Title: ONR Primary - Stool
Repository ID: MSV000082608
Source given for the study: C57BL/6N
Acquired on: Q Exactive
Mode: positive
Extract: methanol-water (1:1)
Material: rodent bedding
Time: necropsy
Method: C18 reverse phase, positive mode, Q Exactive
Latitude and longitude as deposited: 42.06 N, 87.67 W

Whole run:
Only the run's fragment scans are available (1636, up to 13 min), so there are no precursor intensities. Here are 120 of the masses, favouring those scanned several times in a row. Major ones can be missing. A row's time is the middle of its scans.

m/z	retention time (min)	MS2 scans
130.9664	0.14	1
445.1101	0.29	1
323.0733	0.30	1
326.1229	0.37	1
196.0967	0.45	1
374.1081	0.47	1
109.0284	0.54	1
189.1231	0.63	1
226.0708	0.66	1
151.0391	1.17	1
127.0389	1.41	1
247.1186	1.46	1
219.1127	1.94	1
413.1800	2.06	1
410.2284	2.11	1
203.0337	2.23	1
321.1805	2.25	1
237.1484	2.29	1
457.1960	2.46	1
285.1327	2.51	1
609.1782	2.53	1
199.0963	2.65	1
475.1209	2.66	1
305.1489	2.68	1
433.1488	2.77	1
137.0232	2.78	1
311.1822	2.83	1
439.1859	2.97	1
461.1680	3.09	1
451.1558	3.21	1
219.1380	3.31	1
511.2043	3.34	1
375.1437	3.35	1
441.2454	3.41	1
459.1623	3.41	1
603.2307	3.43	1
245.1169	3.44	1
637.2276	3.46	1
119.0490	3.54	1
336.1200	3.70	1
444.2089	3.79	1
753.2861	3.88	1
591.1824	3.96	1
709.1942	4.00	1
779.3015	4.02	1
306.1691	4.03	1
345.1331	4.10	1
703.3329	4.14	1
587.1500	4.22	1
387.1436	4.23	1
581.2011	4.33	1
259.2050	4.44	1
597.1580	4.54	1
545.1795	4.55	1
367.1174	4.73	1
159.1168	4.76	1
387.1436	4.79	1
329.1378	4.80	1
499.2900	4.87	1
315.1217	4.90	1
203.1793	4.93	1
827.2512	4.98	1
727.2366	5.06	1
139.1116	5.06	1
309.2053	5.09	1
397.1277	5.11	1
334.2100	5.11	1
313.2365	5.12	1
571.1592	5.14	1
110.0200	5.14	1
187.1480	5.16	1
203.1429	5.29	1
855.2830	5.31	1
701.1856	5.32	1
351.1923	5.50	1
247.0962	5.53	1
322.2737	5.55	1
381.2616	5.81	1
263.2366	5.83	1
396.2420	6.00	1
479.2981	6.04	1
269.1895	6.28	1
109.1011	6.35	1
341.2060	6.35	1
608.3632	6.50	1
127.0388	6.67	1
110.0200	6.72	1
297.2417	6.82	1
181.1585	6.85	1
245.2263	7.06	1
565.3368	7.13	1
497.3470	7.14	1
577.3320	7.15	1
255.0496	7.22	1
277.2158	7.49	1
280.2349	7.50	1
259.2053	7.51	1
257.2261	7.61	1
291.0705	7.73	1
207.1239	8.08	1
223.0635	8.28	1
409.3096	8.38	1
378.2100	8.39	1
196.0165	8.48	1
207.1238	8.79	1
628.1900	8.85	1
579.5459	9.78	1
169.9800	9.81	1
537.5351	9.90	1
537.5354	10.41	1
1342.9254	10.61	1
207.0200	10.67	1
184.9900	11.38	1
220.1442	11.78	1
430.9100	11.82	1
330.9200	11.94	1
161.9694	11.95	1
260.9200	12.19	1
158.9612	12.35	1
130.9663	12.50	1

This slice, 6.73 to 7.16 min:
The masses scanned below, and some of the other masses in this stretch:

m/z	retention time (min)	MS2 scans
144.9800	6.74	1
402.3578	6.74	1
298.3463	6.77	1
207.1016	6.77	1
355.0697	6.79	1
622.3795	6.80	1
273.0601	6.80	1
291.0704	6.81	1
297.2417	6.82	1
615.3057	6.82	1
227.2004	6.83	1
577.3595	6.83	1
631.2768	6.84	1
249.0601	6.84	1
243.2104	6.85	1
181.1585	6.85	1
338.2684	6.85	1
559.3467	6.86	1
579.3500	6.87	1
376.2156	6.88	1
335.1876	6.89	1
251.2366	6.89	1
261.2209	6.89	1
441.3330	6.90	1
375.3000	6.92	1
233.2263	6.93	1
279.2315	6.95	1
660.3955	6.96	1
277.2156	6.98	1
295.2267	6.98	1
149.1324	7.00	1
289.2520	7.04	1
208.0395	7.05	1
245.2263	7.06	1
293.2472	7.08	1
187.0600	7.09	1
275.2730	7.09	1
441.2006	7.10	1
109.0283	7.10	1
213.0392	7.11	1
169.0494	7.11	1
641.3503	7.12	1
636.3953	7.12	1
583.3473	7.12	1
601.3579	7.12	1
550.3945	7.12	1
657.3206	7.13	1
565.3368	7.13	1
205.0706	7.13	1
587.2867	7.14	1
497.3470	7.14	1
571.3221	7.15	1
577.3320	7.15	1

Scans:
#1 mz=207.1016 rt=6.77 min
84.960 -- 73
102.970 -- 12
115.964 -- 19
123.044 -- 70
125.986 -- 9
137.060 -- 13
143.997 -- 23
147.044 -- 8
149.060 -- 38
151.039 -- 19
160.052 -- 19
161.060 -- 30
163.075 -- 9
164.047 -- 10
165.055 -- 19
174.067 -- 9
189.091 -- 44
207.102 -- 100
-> C12H15O3+; most likely C12H14O3 as [M+H]+. No structure assigned. (p = 0.76).
Peak formulas, by exact mass: m/z 123.044 C7H7O2+ (loss of C5H8O); m/z 137.060 C8H9O2+ (loss of C4H6O); m/z 147.044 C9H7O2+ (loss of C3H8O); m/z 149.060 C9H9O2+ (loss of C3H6O); m/z 151.039 C8H7O3+ (loss of C4H8); m/z 160.052 C10H8O2+•; m/z 161.060 C10H9O2+ (loss of C2H6O); m/z 163.075 C10H11O2+ (loss of C2H4O); m/z 164.047 C9H8O3+•; m/z 165.055 C9H9O3+ (loss of C3H6); m/z 174.067 C11H10O2+•; m/z 189.091 C12H13O2+ (loss of H2O); m/z 207.102 precursor
Structure candidates for C12H14O3 [M+H]+, most likely first: CC12CCC(Cc3cc(O)c(O)cc31)O2: 0.07; spiro[3,4-dihydrochromene-2,2'-oxolane]-6-ol, Oc1ccc2c(c1)CCC1(CCCO1)O2: 0.05; Bruguierol C, CC12CCC(Cc3cc(O)cc(O)c31)O2: 0.04; something else: 0.84

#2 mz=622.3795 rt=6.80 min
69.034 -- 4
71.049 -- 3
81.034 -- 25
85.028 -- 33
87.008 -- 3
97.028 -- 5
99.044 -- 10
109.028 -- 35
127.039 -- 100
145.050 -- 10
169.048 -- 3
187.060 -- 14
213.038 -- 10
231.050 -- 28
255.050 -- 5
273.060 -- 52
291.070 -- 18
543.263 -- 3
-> Ion formula probably C30H56NO12+. (p = 0.74).
Peak formulas, by exact mass: m/z 81.034 C5H5O+; m/z 85.028 C4H5O2+; m/z 97.028 C5H5O2+; m/z 99.044 C5H7O2+; m/z 109.028 C6H5O2+; m/z 127.039 C6H7O3+; m/z 145.050 C6H9O4+; m/z 187.060 C8H11O5+; m/z 213.038 C9H9O6+; m/z 231.050 C9H11O7+; m/z 255.050 C11H11O7+; m/z 273.060 C11H13O8+; m/z 291.070 C11H15O9+
Structure candidates for C30H52O12 [M+NH4]+, most likely first: CCCCCC=CCC=CCCCCCCCC(=O)OCC1(OC2OC(CO)C(O)C(O)C2O)OC(CO)C(O)C1O: 0.19; CCCCCC=CCC=CCCCCCCCC(=O)OC1C(O)C(CO)OC1(CO)OC1OC(CO)C(O)C(O)C1O: 0.09; CCCCCC=CCC=CCCCCCCCC(=O)OCC1OC(OC2OC(CO)C(O)C(O)C2O)C(O)C(O)C1O: 0.06; CCCCCC=CCC=CCCCCCCCC(=O)OCC1OC(CO)(OC2OC(CO)C(O)C(O)C2O)C(O)C1O: 0.05; CCCCCC=CCC=CCCCCCCCC(=O)OCC1OC(OC2C(CO)OC(O)C(O)C2O)C(O)C(O)C1O: 0.03; something else: 0.58

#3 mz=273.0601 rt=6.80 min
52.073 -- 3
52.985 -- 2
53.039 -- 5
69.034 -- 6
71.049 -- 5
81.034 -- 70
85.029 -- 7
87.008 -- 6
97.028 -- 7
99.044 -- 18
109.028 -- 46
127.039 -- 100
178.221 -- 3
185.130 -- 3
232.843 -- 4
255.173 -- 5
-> Ion formula probably C11H13O8+. (p = 0.72).
Peak formulas, by exact mass: m/z 53.039 C4H5+; m/z 69.034 C4H5O+; m/z 71.049 C4H7O+; m/z 81.034 C5H5O+; m/z 85.029 C4H5O2+; m/z 87.008 C3H3O3+; m/z 97.028 C5H5O2+; m/z 99.044 C5H7O2+; m/z 109.028 C6H5O2+; m/z 127.039 C6H7O3+

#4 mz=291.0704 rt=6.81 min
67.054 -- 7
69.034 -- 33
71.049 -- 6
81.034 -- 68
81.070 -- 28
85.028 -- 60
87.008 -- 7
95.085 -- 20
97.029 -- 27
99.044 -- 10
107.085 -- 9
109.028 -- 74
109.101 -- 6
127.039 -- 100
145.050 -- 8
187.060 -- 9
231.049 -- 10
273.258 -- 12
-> Ion formula C11H15O9+; adduct and structure open. (p = 0.95).
Peak formulas, by exact mass: m/z 67.054 C5H7+; m/z 69.034 C4H5O+; m/z 71.049 C4H7O+; m/z 81.034 C5H5O+; m/z 81.070 C6H9+; m/z 85.028 C4H5O2+; m/z 87.008 C3H3O3+; m/z 95.085 C7H11+; m/z 97.029 C5H5O2+; m/z 99.044 C5H7O2+; m/z 107.085 C8H11+; m/z 109.028 C6H5O2+; m/z 127.039 C6H7O3+; m/z 145.050 C6H9O4+; m/z 187.060 C8H11O5+; m/z 231.049 C9H11O7+ (loss of C2H4O2)

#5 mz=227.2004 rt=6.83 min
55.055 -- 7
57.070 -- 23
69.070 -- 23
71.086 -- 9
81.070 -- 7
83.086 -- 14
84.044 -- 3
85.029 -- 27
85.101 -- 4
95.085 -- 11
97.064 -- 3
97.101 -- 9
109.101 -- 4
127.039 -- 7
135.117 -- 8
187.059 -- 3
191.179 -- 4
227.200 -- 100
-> Ion formula C14H27O2+; adduct and structure open. (p = 1.00). Class: Fatty Acyls.
Peak formulas, by exact mass: m/z 55.055 C4H7+; m/z 57.070 C4H9+; m/z 69.070 C5H9+; m/z 71.086 C5H11+; m/z 81.070 C6H9+; m/z 83.086 C6H11+; m/z 85.029 C4H5O2+; m/z 85.101 C6H13+; m/z 95.085 C7H11+; m/z 97.064 C6H9O+; m/z 97.101 C7H13+; m/z 109.101 C8H13+; m/z 191.179 C14H23+ (loss of 2 H2O); m/z 227.200 precursor

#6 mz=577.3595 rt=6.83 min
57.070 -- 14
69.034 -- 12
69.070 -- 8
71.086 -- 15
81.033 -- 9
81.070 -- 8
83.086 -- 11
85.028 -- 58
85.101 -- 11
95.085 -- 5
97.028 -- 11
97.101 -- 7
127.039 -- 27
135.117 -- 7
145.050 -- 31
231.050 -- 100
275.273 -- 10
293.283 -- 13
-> Low-mass fragments fit 145.050 C6H9O4+, 135.117 C10H15+, 127.039 C6H7O3+, 97.101 C7H13+, 97.028 C5H5O2+, 85.101 C6H13+, 85.028 C4H5O2+, 83.086 C6H11+, 81.070 C6H9+, 81.033 C5H5O+, 71.086 C5H11+, 69.070 C5H9+, 69.034 C4H5O+, 57.070 C4H9+.

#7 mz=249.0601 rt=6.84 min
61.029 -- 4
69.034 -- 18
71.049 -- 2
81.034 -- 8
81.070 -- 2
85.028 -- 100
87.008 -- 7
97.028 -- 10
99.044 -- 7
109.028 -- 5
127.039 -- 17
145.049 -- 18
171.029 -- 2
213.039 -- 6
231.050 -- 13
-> Ion formula C9H13O8+; adduct and structure open. (p = 1.00).
Peak formulas, by exact mass: m/z 61.029 C2H5O2+; m/z 69.034 C4H5O+; m/z 81.034 C5H5O+; m/z 85.028 C4H5O2+; m/z 87.008 C3H3O3+; m/z 97.028 C5H5O2+; m/z 99.044 C5H7O2+; m/z 109.028 C6H5O2+; m/z 127.039 C6H7O3+; m/z 145.049 C6H9O4+; m/z 213.039 C9H9O6+ (loss of 2 H2O); m/z 231.050 C9H11O7+ (loss of H2O)

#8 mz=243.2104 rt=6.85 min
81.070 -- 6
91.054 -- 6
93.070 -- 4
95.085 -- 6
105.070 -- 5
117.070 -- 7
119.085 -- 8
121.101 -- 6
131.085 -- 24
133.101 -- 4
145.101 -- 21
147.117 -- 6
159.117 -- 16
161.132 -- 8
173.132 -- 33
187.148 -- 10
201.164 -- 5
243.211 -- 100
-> Ion formula C18H27+; adduct and structure open. (p = 1.00).
Peak formulas, by exact mass: m/z 81.070 C6H9+; m/z 91.054 C7H7+; m/z 93.070 C7H9+; m/z 95.085 C7H11+; m/z 105.070 C8H9+; m/z 117.070 C9H9+; m/z 119.085 C9H11+; m/z 121.101 C9H13+; m/z 131.085 C10H11+; m/z 133.101 C10H13+; m/z 145.101 C11H13+ (loss of C7H14); m/z 147.117 C11H15+ (loss of C7H12); m/z 159.117 C12H15+ (loss of C6H12); m/z 161.132 C12H17+ (loss of C6H10); m/z 173.132 C13H17+ (loss of C5H10); m/z 187.148 C14H19+ (loss of C4H8); m/z 201.164 C15H21+ (loss of C3H6); m/z 243.211 precursor

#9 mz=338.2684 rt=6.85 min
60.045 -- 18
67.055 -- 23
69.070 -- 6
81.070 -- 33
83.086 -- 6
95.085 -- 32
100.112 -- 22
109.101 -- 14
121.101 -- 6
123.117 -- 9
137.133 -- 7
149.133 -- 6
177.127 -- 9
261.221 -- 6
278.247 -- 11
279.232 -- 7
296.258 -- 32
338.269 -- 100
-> Ion formula C20H36NO3+; adduct and structure open. (p = 1.00).
Peak formulas, by exact mass: m/z 60.045 C2H6NO+; m/z 67.055 C5H7+; m/z 69.070 C5H9+; m/z 81.070 C6H9+; m/z 83.086 C6H11+; m/z 95.085 C7H11+; m/z 100.112 C6H14N+; m/z 109.101 C8H13+; m/z 121.101 C9H13+; m/z 123.117 C9H15+; m/z 137.133 C10H17+; m/z 149.133 C11H17+; m/z 177.127 C12H17O+; m/z 261.221 C18H29O+ (loss of C2H7NO2); m/z 278.247 C18H32NO+ (loss of C2H4O2); m/z 279.232 C18H31O2+ (loss of C2H5NO); m/z 296.258 C18H34NO2+ (loss of C2H2O); m/z 338.269 precursor

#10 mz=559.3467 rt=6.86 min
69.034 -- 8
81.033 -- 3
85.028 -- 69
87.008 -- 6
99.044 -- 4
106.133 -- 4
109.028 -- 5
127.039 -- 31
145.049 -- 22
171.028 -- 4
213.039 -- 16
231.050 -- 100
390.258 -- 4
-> Low-mass fragments fit 127.039 C6H7O3+, 87.008 C3H3O3+, 85.028 C4H5O2+, 69.034 C4H5O+.

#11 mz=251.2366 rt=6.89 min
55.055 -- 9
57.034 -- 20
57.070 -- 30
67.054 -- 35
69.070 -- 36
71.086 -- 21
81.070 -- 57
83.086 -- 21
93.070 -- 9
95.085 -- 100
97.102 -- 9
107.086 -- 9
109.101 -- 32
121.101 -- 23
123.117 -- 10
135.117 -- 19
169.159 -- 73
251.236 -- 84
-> Ion formula C17H31O+; adduct and structure open. (p = 1.00). Class: Organooxygen compounds.
Peak formulas, by exact mass: m/z 55.055 C4H7+; m/z 57.034 C3H5O+; m/z 57.070 C4H9+; m/z 67.054 C5H7+; m/z 69.070 C5H9+; m/z 71.086 C5H11+; m/z 81.070 C6H9+; m/z 83.086 C6H11+; m/z 93.070 C7H9+; m/z 95.085 C7H11+; m/z 97.102 C7H13+; m/z 107.086 C8H11+; m/z 109.101 C8H13+; m/z 121.101 C9H13+; m/z 123.117 C9H15+; m/z 135.117 C10H15+; m/z 169.159 C11H21O+ (loss of C6H10); m/z 251.236 precursor

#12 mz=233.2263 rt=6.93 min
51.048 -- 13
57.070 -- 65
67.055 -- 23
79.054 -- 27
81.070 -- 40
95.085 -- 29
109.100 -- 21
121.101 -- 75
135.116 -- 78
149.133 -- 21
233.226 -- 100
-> Ion formula C17H29+; adduct and structure open. (p = 1.00).
Peak formulas, by exact mass: m/z 57.070 C4H9+; m/z 67.055 C5H7+; m/z 79.054 C6H7+; m/z 81.070 C6H9+; m/z 95.085 C7H11+; m/z 109.100 C8H13+; m/z 121.101 C9H13+; m/z 135.116 C10H15+ (loss of C7H14); m/z 149.133 C11H17+ (loss of C6H12); m/z 233.226 precursor

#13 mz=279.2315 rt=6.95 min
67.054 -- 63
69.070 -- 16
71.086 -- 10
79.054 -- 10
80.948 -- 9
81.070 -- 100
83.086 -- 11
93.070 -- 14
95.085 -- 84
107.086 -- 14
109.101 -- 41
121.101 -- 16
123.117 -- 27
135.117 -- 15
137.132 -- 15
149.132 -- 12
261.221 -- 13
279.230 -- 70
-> Ion formula C18H31O2+; adduct and structure open. (p = 1.00). Class: Fatty Acyls.
Peak formulas, by exact mass: m/z 67.054 C5H7+; m/z 69.070 C5H9+; m/z 71.086 C5H11+; m/z 79.054 C6H7+; m/z 81.070 C6H9+; m/z 83.086 C6H11+; m/z 93.070 C7H9+; m/z 95.085 C7H11+; m/z 107.086 C8H11+; m/z 109.101 C8H13+; m/z 121.101 C9H13+; m/z 123.117 C9H15+; m/z 135.117 C10H15+; m/z 137.132 C10H17+; m/z 149.132 C11H17+; m/z 261.221 C18H29O+ (loss of H2O); m/z 279.230 precursor

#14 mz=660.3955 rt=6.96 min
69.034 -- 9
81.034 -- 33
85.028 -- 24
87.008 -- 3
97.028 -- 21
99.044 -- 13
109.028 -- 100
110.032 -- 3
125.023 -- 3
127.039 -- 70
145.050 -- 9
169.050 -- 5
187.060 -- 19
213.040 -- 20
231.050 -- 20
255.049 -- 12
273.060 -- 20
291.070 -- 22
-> Ion formula probably C33H58NO12+. (p = 0.55).
Peak formulas, by exact mass: m/z 69.034 C4H5O+; m/z 81.034 C5H5O+; m/z 85.028 C4H5O2+; m/z 97.028 C5H5O2+; m/z 99.044 C5H7O2+; m/z 109.028 C6H5O2+; m/z 127.039 C6H7O3+; m/z 145.050 C6H9O4+; m/z 169.050 C8H9O4+; m/z 187.060 C8H11O5+; m/z 213.040 C9H9O6+; m/z 231.050 C9H11O7+; m/z 255.049 C11H11O7+; m/z 273.060 C11H13O8+; m/z 291.070 C11H15O9+

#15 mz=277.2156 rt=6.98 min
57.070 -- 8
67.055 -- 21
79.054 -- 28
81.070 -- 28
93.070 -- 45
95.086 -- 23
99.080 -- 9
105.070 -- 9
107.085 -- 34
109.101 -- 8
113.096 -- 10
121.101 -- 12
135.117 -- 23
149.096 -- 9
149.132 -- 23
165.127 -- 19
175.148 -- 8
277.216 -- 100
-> Ion formula C18H29O2+; adduct and structure open. (p = 1.00).
Peak formulas, by exact mass: m/z 57.070 C4H9+; m/z 67.055 C5H7+; m/z 79.054 C6H7+; m/z 81.070 C6H9+; m/z 93.070 C7H9+; m/z 95.086 C7H11+; m/z 99.080 C6H11O+; m/z 105.070 C8H9+; m/z 107.085 C8H11+; m/z 109.101 C8H13+; m/z 113.096 C7H13O+; m/z 121.101 C9H13+; m/z 135.117 C10H15+; m/z 149.096 C10H13O+; m/z 149.132 C11H17+; m/z 165.127 C11H17O+; m/z 175.148 C13H19+; m/z 277.216 precursor

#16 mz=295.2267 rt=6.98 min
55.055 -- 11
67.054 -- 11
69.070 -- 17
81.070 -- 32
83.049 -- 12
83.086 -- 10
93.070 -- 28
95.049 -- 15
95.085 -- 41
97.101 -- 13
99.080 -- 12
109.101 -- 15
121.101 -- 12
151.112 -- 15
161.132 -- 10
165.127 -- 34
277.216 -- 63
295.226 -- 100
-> C18H31O3+; most likely C18H30O3 as [M+H]+. No structure assigned. (p = 0.86).
Peak formulas, by exact mass: m/z 55.055 C4H7+; m/z 67.054 C5H7+; m/z 69.070 C5H9+; m/z 81.070 C6H9+; m/z 83.049 C5H7O+; m/z 83.086 C6H11+; m/z 93.070 C7H9+; m/z 95.049 C6H7O+; m/z 95.085 C7H11+; m/z 97.101 C7H13+; m/z 99.080 C6H11O+; m/z 109.101 C8H13+; m/z 121.101 C9H13+; m/z 151.112 C10H15O+; m/z 161.132 C12H17+; m/z 165.127 C11H17O+; m/z 277.216 C18H29O2+ (loss of H2O); m/z 295.226 precursor
Structure candidates for C18H30O3 [M+H]+, most likely first: 8-(5-hexylfuran-2-yl)octanoic acid, CCCCCCc1ccc(CCCCCCCC(=O)O)o1: 0.22; 5-pentyl-2-furannonanoic acid, CCCCCc1ccc(CCCCCCCCC(=O)O)o1: 0.03; something else: 0.75

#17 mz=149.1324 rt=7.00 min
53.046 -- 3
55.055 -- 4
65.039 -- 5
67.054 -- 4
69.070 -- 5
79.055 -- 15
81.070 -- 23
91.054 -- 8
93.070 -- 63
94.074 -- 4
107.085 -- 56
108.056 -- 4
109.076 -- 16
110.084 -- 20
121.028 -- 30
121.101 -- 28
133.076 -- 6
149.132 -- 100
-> Ion formula C11H17+; adduct and structure open. (p = 1.00).
Peak formulas, by exact mass: m/z 55.055 C4H7+ (loss of C7H10); m/z 65.039 C5H5+ (loss of C6H12); m/z 67.054 C5H7+ (loss of C6H10); m/z 69.070 C5H9+ (loss of C6H8); m/z 79.055 C6H7+ (loss of C5H10); m/z 81.070 C6H9+ (loss of C5H8); m/z 91.054 C7H7+ (loss of C4H10); m/z 93.070 C7H9+ (loss of C4H8); m/z 107.085 C8H11+ (loss of C3H6); m/z 121.101 C9H13+ (loss of C2H4); m/z 149.132 precursor

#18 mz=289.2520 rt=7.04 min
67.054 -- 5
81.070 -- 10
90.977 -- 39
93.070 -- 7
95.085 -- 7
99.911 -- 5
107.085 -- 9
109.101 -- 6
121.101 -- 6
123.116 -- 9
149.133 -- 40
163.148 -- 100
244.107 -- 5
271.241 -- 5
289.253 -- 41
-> Ion formula C20H33O+; adduct and structure open. (p = 1.00).
Peak formulas, by exact mass: m/z 67.054 C5H7+; m/z 81.070 C6H9+; m/z 93.070 C7H9+; m/z 95.085 C7H11+; m/z 107.085 C8H11+; m/z 109.101 C8H13+; m/z 121.101 C9H13+; m/z 123.116 C9H15+; m/z 149.133 C11H17+; m/z 163.148 C12H19+; m/z 271.241 C20H31+ (loss of H2O); m/z 289.253 precursor
Structure candidates for C20H32O [M+H]+, most likely first: Desoxymethyltestosterone, CC12CC=CCC1CCC1C2CCC2(C)C1CCC2(C)O: 0.04; CC12CC3CC(C)(C1)CC(CC1(O)C4CCCCC41)(C3)C2: 0.04; 1-cyclohexyl-2-(3,5-dimethyl-1-adamantyl)ethanone, CC12CC3CC(C)(C1)CC(CC(=O)C1CCCCC1)(C3)C2: 0.04; 1-cyclopentyl-3-(3,5-dimethyl-1-adamantyl)propan-2-one, CC12CC3CC(C)(C1)CC(CC(=O)CC1CCCC1)(C3)C2: 0.03; something else: 0.85

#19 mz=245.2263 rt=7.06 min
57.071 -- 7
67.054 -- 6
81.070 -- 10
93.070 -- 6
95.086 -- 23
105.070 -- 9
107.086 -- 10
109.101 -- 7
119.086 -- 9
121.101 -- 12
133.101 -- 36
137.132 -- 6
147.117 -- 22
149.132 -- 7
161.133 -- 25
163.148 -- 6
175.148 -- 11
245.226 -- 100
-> Ion formula C18H29+; adduct and structure open. (p = 1.00).
Peak formulas, by exact mass: m/z 57.071 C4H9+; m/z 67.054 C5H7+; m/z 81.070 C6H9+; m/z 93.070 C7H9+; m/z 95.086 C7H11+; m/z 105.070 C8H9+; m/z 107.086 C8H11+; m/z 109.101 C8H13+; m/z 119.086 C9H11+; m/z 121.101 C9H13+; m/z 133.101 C10H13+; m/z 137.132 C10H17+; m/z 147.117 C11H15+ (loss of C7H14); m/z 149.132 C11H17+ (loss of C7H12); m/z 161.133 C12H17+ (loss of C6H12); m/z 163.148 C12H19+ (loss of C6H10); m/z 175.148 C13H19+ (loss of C5H10); m/z 245.226 precursor

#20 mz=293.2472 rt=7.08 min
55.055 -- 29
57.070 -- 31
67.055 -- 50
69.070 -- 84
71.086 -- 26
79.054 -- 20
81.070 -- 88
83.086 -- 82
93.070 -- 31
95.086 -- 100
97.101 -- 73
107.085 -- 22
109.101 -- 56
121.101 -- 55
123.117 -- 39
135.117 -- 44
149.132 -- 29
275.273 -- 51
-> Ion formula C19H33O2+; adduct and structure open. (p = 1.00).
Peak formulas, by exact mass: m/z 55.055 C4H7+; m/z 57.070 C4H9+; m/z 67.055 C5H7+; m/z 69.070 C5H9+; m/z 71.086 C5H11+; m/z 79.054 C6H7+; m/z 81.070 C6H9+; m/z 83.086 C6H11+; m/z 93.070 C7H9+; m/z 95.086 C7H11+; m/z 97.101 C7H13+; m/z 107.085 C8H11+; m/z 109.101 C8H13+; m/z 121.101 C9H13+; m/z 123.117 C9H15+; m/z 135.117 C10H15+; m/z 149.132 C11H17+
Structure candidates, most likely first: CCCCCCC(O)CC=CCCCCCCCC(=O)OCO as [M+H-2H2O]+ (in silico): 0.11; methyl (Z)-12-hydroxyoctadec-9-eneperoxoate, CCCCCCC(O)CC=CCCCCCCCC(=O)OOC as [M+H-2H2O]+: 0.06; hydroxymethyl (9Z,12Z)-octadeca-9,12-dienoate, CCCCCC=CCC=CCCCCCCCC(=O)OCO as [M+H-H2O]+: 0.04; 11-hydroxy-11-(2-pentylcyclopropyl)undec-9-enoic acid, CCCCCC1CC1C(O)C=CCCCCCCCC(=O)O as [M+H-H2O]+: 0.03; something else: 0.76

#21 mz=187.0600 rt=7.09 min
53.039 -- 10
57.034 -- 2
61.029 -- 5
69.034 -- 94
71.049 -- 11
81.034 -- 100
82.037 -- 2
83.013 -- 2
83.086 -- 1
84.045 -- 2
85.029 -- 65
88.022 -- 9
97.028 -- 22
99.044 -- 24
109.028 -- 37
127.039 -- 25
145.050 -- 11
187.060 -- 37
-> Ion formula C8H11O5+; adduct and structure open. (p = 1.00).
Peak formulas, by exact mass: m/z 53.039 C4H5+; m/z 61.029 C2H5O2+; m/z 69.034 C4H5O+; m/z 71.049 C4H7O+; m/z 81.034 C5H5O+; m/z 85.029 C4H5O2+; m/z 97.028 C5H5O2+ (loss of C3H6O3); m/z 99.044 C5H7O2+ (loss of C3H4O3); m/z 109.028 C6H5O2+ (loss of C2H6O3); m/z 127.039 C6H7O3+ (loss of C2H4O2); m/z 145.050 C6H9O4+ (loss of C2H2O); m/z 187.060 precursor

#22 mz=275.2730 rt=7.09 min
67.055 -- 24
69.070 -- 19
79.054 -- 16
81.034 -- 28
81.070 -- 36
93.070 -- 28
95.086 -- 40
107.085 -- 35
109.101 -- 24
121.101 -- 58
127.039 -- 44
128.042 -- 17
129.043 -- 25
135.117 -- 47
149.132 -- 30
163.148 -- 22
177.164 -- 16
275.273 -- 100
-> Ion formula C20H35+; adduct and structure open. (p = 1.00).
Peak formulas, by exact mass: m/z 67.055 C5H7+; m/z 69.070 C5H9+; m/z 79.054 C6H7+; m/z 81.070 C6H9+; m/z 93.070 C7H9+; m/z 95.086 C7H11+; m/z 107.085 C8H11+; m/z 109.101 C8H13+; m/z 121.101 C9H13+; m/z 135.117 C10H15+; m/z 149.132 C11H17+; m/z 163.148 C12H19+; m/z 177.164 C13H21+ (loss of C7H14); m/z 275.273 precursor

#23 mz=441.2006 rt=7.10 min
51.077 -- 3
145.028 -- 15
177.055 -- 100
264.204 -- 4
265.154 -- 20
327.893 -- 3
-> C24H28N2O6, seen as [M+H]+; assigned to Diferuloyl putrescine, COc1cc(C=CC(=O)NCCCCNC(=O)C=Cc2ccc(O)c(OC)c2)ccc1O. (p = 0.93).
Peak formulas, by exact mass: m/z 145.028 C9H5O2+; m/z 177.055 C10H9O3+ feruloyl acylium; m/z 265.154 C14H21N2O3+
Structure candidates for C24H28N2O6 [M+H]+, most likely first: Diferuloyl putrescine, COc1cc(C=CC(=O)NCCCCNC(=O)C=Cc2ccc(O)c(OC)c2)ccc1O: 0.93; something else: 0.07

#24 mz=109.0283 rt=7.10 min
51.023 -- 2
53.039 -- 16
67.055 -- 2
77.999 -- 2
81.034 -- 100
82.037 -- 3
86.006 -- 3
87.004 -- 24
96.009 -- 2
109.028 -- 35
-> Ion formula C6H5O2+; adduct and structure open. (p = 1.00).
Peak formulas, by exact mass: m/z 53.039 C4H5+ (loss of C2O2); m/z 81.034 C5H5O+ (loss of CO); m/z 109.028 precursor
Structure candidates, most likely first: 1,4-benzoquinone, O=C1C=CC(=O)C=C1 as [M+H]+: 0.27; 5-Hydroxymethyl-2-furancarboxaldehyde, O=Cc1ccc(CO)o1 as [M+H-H2O]+: 0.10; 1,2-Benzoquinone, O=C1C=CC=CC1=O as [M+H]+: 0.06; something else: 0.57

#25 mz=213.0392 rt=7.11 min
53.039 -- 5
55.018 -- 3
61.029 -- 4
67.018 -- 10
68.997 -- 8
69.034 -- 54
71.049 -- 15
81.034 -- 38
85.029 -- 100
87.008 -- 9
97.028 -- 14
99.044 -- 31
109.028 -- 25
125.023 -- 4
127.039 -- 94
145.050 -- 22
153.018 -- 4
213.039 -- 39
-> Ion formula C9H9O6+; adduct and structure open. (p = 0.99).
Peak formulas, by exact mass: m/z 53.039 C4H5+; m/z 67.018 C4H3O+; m/z 68.997 C3HO2+; m/z 69.034 C4H5O+; m/z 81.034 C5H5O+; m/z 85.029 C4H5O2+; m/z 87.008 C3H3O3+; m/z 97.028 C5H5O2+; m/z 99.044 C5H7O2+; m/z 109.028 C6H5O2+; m/z 127.039 C6H7O3+ (loss of C3H2O3); m/z 213.039 precursor

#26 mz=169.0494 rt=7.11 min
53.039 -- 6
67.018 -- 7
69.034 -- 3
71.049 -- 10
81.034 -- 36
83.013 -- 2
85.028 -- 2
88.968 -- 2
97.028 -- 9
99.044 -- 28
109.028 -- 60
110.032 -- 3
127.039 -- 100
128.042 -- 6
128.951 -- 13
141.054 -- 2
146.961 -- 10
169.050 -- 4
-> Ion formula C8H9O4+; adduct and structure open. (p = 0.99).
Peak formulas, by exact mass: m/z 53.039 C4H5+; m/z 67.018 C4H3O+; m/z 71.049 C4H7O+ (loss of C4H2O3); m/z 81.034 C5H5O+ (loss of C3H4O3); m/z 97.028 C5H5O2+ (loss of C3H4O2); m/z 99.044 C5H7O2+ (loss of C3H2O2); m/z 109.028 C6H5O2+ (loss of C2H4O2); m/z 127.039 C6H7O3+ (loss of C2H2O); m/z 169.050 precursor

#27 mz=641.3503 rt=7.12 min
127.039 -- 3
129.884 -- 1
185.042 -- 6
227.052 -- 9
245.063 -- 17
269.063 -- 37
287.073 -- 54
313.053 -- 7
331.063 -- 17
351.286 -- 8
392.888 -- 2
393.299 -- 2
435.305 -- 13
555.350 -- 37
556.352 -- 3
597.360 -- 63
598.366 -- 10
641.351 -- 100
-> Precursor loses CO2 to 597.360, C3H2O3 to 555.350.

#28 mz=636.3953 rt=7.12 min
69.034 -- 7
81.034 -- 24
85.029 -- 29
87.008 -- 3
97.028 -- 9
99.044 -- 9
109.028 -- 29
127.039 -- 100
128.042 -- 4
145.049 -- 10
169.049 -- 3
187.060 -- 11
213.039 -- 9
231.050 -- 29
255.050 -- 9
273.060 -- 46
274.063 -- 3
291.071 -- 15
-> Ion formula probably C31H58NO12+. (p = 0.58).
Peak formulas, by exact mass: m/z 69.034 C4H5O+; m/z 81.034 C5H5O+; m/z 85.029 C4H5O2+; m/z 97.028 C5H5O2+; m/z 99.044 C5H7O2+; m/z 109.028 C6H5O2+; m/z 127.039 C6H7O3+; m/z 145.049 C6H9O4+; m/z 187.060 C8H11O5+; m/z 213.039 C9H9O6+; m/z 231.050 C9H11O7+; m/z 255.050 C11H11O7+; m/z 273.060 C11H13O8+; m/z 291.071 C11H15O9+
Structure candidates for C31H54O12 [M+NH4]+, most likely first: CCCCCCCCCC(CCCCCCCCCC(=O)O)OC1OC(COC(C)=O)C(O)C(O)C1OC(=O)CC(=O)O: 0.18; CCCCCCCCCC(CCCCCCCCCC(=O)O)OC1OC(COC(C)=O)C(O)C(OC(=O)CC(=O)O)C1O: 0.05; something else: 0.77

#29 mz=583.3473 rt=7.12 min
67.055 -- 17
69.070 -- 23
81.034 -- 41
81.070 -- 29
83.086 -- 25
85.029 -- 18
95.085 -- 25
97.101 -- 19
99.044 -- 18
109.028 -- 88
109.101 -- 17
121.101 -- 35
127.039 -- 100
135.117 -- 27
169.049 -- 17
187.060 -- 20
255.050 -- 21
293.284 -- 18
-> Ion formula probably C31H51O10+. Another ion of the same compound would help confirm this. (p = 0.81).
Peak formulas, by exact mass: m/z 67.055 C5H7+; m/z 69.070 C5H9+; m/z 81.034 C5H5O+; m/z 81.070 C6H9+; m/z 83.086 C6H11+; m/z 85.029 C4H5O2+; m/z 95.085 C7H11+; m/z 97.101 C7H13+; m/z 99.044 C5H7O2+; m/z 109.028 C6H5O2+; m/z 109.101 C8H13+; m/z 121.101 C9H13+; m/z 127.039 C6H7O3+; m/z 135.117 C10H15+; m/z 169.049 C8H9O4+; m/z 187.060 C8H11O5+; m/z 255.050 C11H11O7+; m/z 293.284 C20H37O+

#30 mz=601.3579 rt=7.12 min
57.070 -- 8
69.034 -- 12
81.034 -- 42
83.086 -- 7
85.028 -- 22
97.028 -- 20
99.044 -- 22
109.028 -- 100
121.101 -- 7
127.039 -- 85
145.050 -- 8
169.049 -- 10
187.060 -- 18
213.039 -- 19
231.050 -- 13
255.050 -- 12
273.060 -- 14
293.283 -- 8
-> Ion formula probably C31H53O11+. (p = 0.64).
Peak formulas, by exact mass: m/z 57.070 C4H9+; m/z 69.034 C4H5O+; m/z 81.034 C5H5O+; m/z 83.086 C6H11+; m/z 85.028 C4H5O2+; m/z 97.028 C5H5O2+; m/z 99.044 C5H7O2+; m/z 109.028 C6H5O2+; m/z 121.101 C9H13+; m/z 127.039 C6H7O3+; m/z 145.050 C6H9O4+; m/z 169.049 C8H9O4+; m/z 187.060 C8H11O5+; m/z 213.039 C9H9O6+; m/z 231.050 C9H11O7+; m/z 255.050 C11H11O7+; m/z 273.060 C11H13O8+; m/z 293.283 C20H37O+

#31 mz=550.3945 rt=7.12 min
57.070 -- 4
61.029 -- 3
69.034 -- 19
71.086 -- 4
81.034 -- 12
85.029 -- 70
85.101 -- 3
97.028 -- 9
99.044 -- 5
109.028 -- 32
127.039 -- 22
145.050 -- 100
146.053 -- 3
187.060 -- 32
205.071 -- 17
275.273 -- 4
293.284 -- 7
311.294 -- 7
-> Ion formula probably C28H56NO9+. (p = 0.58).
Peak formulas, by exact mass: m/z 69.034 C4H5O+; m/z 71.086 C5H11+; m/z 81.034 C5H5O+; m/z 85.029 C4H5O2+; m/z 97.028 C5H5O2+; m/z 99.044 C5H7O2+; m/z 109.028 C6H5O2+; m/z 127.039 C6H7O3+; m/z 145.050 C6H9O4+; m/z 187.060 C8H11O5+; m/z 205.071 C8H13O6+; m/z 293.284 C20H37O+; m/z 311.294 C20H39O2+

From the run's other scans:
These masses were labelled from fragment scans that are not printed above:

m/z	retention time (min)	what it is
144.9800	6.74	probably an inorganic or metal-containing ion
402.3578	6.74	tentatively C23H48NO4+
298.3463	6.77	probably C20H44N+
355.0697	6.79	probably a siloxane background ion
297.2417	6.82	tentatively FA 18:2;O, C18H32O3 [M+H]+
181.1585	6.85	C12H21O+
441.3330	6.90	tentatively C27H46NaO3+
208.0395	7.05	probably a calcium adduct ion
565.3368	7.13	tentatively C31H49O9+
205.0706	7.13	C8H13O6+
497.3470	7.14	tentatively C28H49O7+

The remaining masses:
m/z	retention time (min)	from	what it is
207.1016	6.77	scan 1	probably C12H14O3 [M+H]+
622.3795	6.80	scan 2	tentatively C30H56NO12+
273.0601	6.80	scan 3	tentatively C11H13O8+
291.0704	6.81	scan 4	C11H15O9+
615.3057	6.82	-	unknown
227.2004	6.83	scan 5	C14H27O2+
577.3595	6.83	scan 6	unknown
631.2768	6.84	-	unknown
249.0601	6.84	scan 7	C9H13O8+
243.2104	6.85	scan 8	C18H27+
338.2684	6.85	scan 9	C20H36NO3+
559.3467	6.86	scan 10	unknown
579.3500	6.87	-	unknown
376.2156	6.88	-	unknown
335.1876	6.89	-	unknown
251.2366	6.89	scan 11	C17H31O+
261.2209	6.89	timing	probably [M+H-2H2O]+ of the molecule that gives 297.2417 (tentatively FA 18:2;O)
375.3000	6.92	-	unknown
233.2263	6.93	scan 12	C17H29+
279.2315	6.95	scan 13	C18H31O2+
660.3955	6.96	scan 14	tentatively C33H58NO12+
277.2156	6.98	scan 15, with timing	probably [M+H-H2O]+ of the molecule that gives 295.2267 (C18H30O3)
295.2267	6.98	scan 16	probably C18H30O3 [M+H]+
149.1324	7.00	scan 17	C11H17+
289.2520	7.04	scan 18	C20H33O+
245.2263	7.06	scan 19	C18H29+
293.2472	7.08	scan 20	C19H33O2+
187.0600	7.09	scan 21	C8H11O5+
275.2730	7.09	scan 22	C20H35+
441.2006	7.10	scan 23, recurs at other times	Diferuloyl putrescine, C24H28N2O6 [M+H]+ (perhaps background, or a peak's tail)
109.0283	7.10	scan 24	C6H5O2+
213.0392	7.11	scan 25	C9H9O6+
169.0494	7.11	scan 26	C8H9O4+
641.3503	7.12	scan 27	unknown
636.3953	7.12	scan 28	tentatively C31H58NO12+
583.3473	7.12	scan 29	tentatively C31H51O10+
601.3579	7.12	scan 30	tentatively C31H53O11+
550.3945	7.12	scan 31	tentatively C28H56NO9+
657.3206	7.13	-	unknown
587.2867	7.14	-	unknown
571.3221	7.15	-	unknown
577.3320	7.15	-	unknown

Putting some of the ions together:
- At 6.82 min, 2 masses probably come from one molecule, tentatively FA 18:2;O (C18H32O3): 297.2417 [M+H]+ and 261.2209 [M+H-2H2O]+.
- At 6.98 min, 2 masses probably come from one molecule, C18H30O3: 295.2267 [M+H]+ and 277.2156 [M+H-H2O]+.